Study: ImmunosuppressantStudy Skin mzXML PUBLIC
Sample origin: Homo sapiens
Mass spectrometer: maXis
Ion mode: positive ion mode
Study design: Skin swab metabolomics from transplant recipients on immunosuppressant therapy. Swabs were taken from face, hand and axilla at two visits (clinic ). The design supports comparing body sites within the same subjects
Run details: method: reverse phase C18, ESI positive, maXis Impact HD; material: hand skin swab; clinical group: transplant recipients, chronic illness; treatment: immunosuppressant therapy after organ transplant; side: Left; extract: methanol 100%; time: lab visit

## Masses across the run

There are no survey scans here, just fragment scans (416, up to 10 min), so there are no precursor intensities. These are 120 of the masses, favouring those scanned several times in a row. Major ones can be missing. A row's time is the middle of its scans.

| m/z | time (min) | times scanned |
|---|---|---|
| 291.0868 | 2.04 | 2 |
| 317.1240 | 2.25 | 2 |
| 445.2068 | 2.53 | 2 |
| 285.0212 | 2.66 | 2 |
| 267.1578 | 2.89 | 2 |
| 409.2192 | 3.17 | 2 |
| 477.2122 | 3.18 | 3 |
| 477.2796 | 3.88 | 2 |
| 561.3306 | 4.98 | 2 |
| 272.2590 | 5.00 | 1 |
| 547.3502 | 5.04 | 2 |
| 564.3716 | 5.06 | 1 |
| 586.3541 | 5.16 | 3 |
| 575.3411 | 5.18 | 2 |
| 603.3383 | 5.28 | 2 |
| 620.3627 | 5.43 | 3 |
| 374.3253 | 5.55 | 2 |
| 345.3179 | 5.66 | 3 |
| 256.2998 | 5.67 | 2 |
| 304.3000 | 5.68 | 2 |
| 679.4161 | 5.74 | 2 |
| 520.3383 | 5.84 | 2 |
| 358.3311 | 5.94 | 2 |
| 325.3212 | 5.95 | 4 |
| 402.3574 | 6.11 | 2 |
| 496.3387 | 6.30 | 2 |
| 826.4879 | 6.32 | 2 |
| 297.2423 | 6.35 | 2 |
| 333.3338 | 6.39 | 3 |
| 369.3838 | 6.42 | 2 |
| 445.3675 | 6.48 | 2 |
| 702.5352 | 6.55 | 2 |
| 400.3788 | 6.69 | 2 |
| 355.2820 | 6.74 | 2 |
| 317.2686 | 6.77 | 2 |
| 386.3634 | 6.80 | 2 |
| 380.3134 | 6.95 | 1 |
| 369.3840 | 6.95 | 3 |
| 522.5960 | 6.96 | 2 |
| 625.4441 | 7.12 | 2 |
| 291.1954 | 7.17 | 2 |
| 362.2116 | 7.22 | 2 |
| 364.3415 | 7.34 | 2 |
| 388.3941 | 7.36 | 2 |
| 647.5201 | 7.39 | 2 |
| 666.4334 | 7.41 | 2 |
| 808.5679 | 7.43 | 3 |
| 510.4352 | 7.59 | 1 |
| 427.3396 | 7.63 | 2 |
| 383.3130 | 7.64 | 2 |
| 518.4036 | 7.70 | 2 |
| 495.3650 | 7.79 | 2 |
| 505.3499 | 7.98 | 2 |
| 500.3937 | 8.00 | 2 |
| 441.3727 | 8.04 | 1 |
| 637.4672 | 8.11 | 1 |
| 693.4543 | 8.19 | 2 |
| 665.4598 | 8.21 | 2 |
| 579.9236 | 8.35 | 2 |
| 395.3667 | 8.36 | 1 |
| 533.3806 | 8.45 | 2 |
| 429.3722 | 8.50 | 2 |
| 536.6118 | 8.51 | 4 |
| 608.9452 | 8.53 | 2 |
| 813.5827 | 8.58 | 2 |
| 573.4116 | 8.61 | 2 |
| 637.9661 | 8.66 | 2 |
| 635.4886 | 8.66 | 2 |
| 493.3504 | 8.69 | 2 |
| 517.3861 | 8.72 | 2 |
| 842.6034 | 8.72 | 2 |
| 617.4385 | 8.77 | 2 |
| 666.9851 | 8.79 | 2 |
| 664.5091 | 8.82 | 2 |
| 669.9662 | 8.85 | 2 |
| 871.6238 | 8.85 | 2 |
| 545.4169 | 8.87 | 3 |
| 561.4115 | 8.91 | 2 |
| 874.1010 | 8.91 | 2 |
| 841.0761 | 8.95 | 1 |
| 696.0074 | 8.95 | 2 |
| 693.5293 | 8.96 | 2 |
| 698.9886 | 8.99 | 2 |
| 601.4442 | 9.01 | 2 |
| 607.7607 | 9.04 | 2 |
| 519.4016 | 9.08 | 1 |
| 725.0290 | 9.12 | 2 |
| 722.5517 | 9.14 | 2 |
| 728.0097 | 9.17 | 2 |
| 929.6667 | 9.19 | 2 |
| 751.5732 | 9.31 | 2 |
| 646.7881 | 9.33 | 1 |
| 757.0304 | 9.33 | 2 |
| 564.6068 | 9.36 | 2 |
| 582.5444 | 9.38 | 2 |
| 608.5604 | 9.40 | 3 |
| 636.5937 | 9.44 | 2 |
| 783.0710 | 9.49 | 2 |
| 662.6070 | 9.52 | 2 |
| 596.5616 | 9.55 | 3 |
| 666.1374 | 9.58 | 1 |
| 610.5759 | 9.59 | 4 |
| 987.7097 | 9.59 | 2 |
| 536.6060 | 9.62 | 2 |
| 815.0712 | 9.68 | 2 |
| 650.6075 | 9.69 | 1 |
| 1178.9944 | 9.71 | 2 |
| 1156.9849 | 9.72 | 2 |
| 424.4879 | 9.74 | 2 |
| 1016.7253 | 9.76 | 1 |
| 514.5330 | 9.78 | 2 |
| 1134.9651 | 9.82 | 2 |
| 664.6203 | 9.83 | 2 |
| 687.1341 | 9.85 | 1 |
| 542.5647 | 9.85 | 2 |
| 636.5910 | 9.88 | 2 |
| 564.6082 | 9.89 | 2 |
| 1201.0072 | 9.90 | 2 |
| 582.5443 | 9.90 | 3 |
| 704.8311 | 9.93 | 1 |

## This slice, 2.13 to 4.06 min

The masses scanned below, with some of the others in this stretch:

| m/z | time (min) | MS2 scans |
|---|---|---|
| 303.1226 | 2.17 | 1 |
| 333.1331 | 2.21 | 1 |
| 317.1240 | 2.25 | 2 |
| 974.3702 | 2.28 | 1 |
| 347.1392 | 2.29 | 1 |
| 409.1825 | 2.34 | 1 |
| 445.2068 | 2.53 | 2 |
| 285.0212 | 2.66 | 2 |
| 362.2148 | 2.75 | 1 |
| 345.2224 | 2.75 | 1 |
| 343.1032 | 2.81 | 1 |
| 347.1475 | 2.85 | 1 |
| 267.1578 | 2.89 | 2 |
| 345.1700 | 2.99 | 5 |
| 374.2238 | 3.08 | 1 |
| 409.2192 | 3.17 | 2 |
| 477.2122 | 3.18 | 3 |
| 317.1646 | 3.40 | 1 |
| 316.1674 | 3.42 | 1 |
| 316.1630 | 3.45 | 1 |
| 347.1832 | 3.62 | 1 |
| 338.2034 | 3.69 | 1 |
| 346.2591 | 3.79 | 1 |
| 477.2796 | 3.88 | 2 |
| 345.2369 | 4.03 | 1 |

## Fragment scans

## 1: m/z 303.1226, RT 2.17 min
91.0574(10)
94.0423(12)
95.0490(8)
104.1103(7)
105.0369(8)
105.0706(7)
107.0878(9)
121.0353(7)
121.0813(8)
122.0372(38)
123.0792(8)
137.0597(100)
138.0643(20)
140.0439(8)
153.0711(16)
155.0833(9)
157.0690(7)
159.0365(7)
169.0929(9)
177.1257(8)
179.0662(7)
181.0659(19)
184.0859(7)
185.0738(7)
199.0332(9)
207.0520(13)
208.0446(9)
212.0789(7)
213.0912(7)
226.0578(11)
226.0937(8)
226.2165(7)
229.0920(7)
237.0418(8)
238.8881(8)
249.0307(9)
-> Composition C17H19O5+; not identified further.
Assigned peaks:
- 94.0423 = C6H6O+•
- 95.0490 = C6H7O+
- 105.0706 = C8H9+
- 122.0372 = C7H6O2+•
- 137.0597 = C8H9O2+
- 181.0659 = C13H9O+
- 213.0912 = C14H13O2+ (C3H6O3 lost)

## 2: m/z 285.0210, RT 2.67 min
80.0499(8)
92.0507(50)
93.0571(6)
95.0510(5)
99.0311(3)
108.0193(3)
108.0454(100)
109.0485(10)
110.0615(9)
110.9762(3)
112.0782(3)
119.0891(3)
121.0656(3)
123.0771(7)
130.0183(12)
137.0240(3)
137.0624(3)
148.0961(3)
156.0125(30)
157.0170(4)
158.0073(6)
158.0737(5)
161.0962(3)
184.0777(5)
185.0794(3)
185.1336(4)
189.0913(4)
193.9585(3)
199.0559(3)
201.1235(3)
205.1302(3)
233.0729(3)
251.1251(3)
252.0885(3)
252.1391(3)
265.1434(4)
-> [M+H]+ of C10H9ClN4O2S; probably Sulfachloropyridazine, Nc1ccc(S(=O)(=O)Nc2ccc(Cl)nn2)cc1 or a near isomer. This scan alone may not settle the call.
Possible structures for C10H9ClN4O2S [M+H]+ (probability):
- Sulfachloropyridazine, Nc1ccc(S(=O)(=O)Nc2ccc(Cl)nn2)cc1 0.32
- Sulfaclozine, Nc1ccc(S(=O)(=O)Nc2cncc(Cl)n2)cc1 0.26
- other 0.42
Assigned peaks:
- 80.0499 = C5H6N+
- 108.0454 = C6H6NO+
- 156.0125 = C6H6NO2S+

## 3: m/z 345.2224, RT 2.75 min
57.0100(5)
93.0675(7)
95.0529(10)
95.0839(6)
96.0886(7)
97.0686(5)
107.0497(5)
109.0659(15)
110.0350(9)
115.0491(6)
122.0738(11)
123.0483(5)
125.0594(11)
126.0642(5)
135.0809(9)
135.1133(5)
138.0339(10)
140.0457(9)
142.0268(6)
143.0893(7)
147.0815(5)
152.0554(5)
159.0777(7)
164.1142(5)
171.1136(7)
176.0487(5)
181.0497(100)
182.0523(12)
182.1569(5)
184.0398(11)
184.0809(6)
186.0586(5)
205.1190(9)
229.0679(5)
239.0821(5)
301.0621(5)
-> Low-mass fragments fit 135.0809 C9H11O+, 107.0497 C7H7O+.

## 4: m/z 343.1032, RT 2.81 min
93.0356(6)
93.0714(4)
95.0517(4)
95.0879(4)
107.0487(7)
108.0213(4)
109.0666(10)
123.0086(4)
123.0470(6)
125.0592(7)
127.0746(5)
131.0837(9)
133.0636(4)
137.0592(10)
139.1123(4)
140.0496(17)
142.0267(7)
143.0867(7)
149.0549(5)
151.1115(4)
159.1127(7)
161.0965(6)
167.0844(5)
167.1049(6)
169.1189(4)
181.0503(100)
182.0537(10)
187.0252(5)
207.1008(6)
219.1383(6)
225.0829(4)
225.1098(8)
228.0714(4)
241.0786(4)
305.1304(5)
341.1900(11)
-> Best ion formula, uncertain: C15H19O9+.
Assigned peaks:
- 107.0487 = C7H7O+
- 125.0592 = C7H9O2+
- 127.0746 = C7H11O2+
- 137.0592 = C8H9O2+
- 139.1123 = C9H15O+
- 151.1115 = C10H15O+
- 161.0965 = C11H13O+
- 181.0503 = C9H9O4+
- 207.1008 = C12H15O3+

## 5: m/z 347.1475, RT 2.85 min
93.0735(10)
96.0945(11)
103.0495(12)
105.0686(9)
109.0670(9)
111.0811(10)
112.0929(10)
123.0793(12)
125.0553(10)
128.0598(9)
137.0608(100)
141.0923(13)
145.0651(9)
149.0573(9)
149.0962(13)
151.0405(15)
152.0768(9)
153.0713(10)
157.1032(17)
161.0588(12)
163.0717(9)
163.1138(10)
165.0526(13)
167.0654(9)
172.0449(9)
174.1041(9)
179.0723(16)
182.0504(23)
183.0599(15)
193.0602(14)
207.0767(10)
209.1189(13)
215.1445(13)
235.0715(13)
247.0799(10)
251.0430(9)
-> Low-mass fragments fit 137.0608 C8H9O2+, 111.0811 C7H11O+, 103.0495 C3H7N2O2+.

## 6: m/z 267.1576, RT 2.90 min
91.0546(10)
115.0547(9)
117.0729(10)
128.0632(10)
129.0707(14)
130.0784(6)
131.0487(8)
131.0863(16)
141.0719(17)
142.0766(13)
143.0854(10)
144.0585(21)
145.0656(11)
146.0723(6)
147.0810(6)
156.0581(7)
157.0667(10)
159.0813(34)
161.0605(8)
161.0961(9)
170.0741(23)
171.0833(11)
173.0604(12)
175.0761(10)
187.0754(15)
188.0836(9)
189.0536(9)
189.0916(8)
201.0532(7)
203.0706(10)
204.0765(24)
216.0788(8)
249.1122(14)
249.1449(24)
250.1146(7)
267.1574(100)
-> Best ion formula, uncertain: C15H23O4+. This scan alone may not settle the call.

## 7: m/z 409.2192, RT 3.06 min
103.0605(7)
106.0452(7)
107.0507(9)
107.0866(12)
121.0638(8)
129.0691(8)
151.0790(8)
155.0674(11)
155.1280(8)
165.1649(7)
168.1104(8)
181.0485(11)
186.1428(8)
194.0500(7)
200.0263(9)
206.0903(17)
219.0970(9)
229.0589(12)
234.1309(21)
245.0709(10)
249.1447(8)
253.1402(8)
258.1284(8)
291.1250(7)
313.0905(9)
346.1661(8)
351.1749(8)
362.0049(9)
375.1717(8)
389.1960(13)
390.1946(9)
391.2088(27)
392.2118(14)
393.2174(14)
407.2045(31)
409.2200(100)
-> Mass differences fit H2O to 391.2088. Low-mass fragments fit 107.0866 C8H11+.

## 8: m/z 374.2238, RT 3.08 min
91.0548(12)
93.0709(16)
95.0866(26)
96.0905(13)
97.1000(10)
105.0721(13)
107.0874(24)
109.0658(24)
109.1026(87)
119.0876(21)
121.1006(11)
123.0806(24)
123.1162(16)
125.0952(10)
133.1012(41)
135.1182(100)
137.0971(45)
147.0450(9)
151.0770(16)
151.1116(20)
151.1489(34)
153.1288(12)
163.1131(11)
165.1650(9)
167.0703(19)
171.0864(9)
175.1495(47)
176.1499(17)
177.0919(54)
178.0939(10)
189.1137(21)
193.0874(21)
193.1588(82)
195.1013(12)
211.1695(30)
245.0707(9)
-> Low-mass fragments fit 151.1489 C11H19+, 137.0971 C9H13O+, 133.1012 C10H13+, 123.1162 C9H15+, 121.1006 C9H13+, 109.0658 C7H9O+, 95.0866 C7H11+, 93.0709 C7H9+, 91.0548 C7H7+.

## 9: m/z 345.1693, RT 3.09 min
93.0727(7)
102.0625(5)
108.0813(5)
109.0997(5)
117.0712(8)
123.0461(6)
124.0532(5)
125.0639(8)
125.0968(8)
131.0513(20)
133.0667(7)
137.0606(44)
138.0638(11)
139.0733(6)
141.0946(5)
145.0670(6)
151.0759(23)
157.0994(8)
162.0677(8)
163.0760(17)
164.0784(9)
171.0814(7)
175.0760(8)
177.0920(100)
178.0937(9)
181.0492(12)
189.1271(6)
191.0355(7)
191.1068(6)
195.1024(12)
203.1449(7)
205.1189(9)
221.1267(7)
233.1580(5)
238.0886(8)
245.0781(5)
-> Ion C20H25O5+, likely [M+H]+ of C20H24O5; structure open.
Assigned peaks:
- 125.0968 = C8H13O+
- 137.0606 = C8H9O2+
- 151.0759 = C9H11O2+
- 163.0760 = C10H11O2+
- 171.0814 = C12H11O+
- 175.0760 = C11H11O2+
- 177.0920 = C11H13O2+
- 181.0492 = C9H9O4+
- 189.1271 = C13H17O+
- 191.1068 = C12H15O2+
- 195.1024 = C11H15O3+

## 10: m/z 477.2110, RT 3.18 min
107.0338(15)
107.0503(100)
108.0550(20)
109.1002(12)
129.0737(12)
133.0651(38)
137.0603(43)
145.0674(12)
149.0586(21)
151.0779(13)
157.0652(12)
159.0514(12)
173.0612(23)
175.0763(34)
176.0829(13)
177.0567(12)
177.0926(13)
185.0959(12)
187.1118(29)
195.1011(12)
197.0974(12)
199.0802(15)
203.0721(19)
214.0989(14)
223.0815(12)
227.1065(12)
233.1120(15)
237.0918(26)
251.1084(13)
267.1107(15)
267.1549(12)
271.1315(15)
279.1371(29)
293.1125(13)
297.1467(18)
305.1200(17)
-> Ion C25H33O9+, likely [M+H]+ of C25H32O9; structure open.

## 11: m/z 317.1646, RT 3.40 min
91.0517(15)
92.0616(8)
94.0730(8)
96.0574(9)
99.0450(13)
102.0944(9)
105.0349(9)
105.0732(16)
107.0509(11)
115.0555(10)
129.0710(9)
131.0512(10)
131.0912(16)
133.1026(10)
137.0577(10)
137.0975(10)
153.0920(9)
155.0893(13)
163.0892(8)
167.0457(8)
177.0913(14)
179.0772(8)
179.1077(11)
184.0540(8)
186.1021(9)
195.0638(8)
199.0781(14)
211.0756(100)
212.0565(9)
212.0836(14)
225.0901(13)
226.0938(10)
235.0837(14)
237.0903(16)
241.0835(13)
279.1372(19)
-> Low-mass fragments fit 153.0920 C9H13O2+, 129.0710 C10H9+, 99.0450 C5H7O2+.

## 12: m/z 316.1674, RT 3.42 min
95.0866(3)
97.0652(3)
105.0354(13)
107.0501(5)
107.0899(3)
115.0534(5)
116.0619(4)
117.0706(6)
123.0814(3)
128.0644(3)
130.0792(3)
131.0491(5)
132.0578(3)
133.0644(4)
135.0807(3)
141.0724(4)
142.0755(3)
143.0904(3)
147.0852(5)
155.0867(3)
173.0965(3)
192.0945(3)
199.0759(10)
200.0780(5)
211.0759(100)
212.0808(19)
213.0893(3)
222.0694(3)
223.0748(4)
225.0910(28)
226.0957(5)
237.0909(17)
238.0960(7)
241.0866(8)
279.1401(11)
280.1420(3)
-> Reads as metal adduct ion.

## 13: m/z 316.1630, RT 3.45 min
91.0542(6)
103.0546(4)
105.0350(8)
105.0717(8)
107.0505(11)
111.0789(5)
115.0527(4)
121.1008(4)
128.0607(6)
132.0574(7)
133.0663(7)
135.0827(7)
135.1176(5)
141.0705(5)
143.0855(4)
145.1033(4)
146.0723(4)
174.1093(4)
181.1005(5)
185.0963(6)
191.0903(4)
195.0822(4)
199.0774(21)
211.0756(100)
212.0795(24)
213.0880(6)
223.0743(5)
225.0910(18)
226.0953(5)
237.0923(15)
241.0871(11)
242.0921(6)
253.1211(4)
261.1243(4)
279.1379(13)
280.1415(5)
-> Reads as metal adduct ion.

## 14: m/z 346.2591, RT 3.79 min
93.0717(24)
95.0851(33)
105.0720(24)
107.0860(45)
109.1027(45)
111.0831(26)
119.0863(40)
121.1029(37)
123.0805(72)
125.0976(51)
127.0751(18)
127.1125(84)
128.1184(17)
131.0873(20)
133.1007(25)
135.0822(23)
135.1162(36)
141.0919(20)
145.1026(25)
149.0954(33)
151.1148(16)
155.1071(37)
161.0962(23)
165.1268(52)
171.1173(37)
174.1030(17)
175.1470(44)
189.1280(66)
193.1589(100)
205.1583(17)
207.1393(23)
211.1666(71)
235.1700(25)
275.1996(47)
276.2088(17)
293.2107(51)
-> Ion C18H36NO5+, likely [M+NH4]+ of C18H32O5; structure open.
Assigned peaks:
- 95.0851 = C7H11+
- 107.0860 = C8H11+
- 119.0863 = C9H11+
- 123.0805 = C8H11O+
- 127.0751 = C7H11O2+
- 127.1125 = C8H15O+
- 133.1007 = C10H13+
- 135.1162 = C10H15+
- 141.0919 = C8H13O2+
- 149.0954 = C10H13O+
- 155.1071 = C9H15O2+
- 161.0962 = C11H13O+
- 165.1268 = C11H17O+
- 171.1173 = C13H15+
- 174.1030 = C12H14O+•
- 189.1280 = C13H17O+
- 235.1700 = C15H23O2+
- 275.1996 = C18H27O2+
- 276.2088 = C18H28O2+•
- 293.2107 = C18H29O3+ (2 H2O + NH3 lost)

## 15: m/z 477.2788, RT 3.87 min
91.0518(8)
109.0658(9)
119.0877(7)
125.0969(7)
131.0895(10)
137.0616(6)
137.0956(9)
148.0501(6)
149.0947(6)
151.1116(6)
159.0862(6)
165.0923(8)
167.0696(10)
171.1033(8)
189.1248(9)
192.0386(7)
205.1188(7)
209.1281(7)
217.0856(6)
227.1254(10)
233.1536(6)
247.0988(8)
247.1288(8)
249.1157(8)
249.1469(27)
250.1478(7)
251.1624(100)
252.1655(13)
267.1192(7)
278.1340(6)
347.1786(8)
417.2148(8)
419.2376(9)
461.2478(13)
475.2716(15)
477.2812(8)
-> Low-mass fragments fit 125.0969 C8H13O+, 109.0658 C7H9O+.

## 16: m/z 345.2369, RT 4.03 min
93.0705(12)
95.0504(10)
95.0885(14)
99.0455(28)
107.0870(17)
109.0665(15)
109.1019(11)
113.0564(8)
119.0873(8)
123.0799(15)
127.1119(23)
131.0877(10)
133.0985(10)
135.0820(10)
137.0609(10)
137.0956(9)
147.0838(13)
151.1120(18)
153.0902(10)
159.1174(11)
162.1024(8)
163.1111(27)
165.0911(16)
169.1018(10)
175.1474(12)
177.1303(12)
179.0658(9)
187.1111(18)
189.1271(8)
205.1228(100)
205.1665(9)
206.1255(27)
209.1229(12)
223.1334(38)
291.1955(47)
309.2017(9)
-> Low-mass fragments fit 169.1018 C13H13+, 159.1174 C12H15+, 109.1019 C8H13+, 93.0705 C7H9+.

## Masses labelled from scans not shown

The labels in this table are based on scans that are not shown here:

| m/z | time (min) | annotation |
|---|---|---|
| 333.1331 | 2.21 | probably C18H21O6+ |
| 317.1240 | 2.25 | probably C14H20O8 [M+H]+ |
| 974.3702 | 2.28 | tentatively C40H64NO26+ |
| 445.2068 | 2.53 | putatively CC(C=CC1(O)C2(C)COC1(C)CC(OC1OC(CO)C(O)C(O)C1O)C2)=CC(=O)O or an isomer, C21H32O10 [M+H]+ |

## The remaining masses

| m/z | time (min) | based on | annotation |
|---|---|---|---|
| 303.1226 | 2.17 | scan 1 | C17H19O5+ |
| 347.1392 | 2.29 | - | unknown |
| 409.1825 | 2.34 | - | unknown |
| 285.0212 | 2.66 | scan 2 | likely Sulfachloropyridazine or an isomer, C10H9ClN4O2S [M+H]+, often an added standard |
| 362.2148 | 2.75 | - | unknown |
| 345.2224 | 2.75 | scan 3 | unknown |
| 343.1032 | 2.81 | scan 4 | tentatively C15H19O9+ |
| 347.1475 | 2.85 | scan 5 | unknown |
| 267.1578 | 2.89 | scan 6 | tentatively C15H23O4+ |
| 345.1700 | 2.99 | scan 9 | probably C20H24O5 [M+H]+ |
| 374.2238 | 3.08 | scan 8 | unknown |
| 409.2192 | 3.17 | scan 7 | unknown |
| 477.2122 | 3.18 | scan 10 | probably C25H32O9 [M+H]+ |
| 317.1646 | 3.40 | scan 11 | unknown |
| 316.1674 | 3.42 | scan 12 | probably a metal adduct ion |
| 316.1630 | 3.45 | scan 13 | probably a metal adduct ion |
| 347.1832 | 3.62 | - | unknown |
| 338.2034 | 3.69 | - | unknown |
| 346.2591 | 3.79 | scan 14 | probably C18H32O5 [M+NH4]+ |
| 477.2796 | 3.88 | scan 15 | unknown |
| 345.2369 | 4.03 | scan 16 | unknown |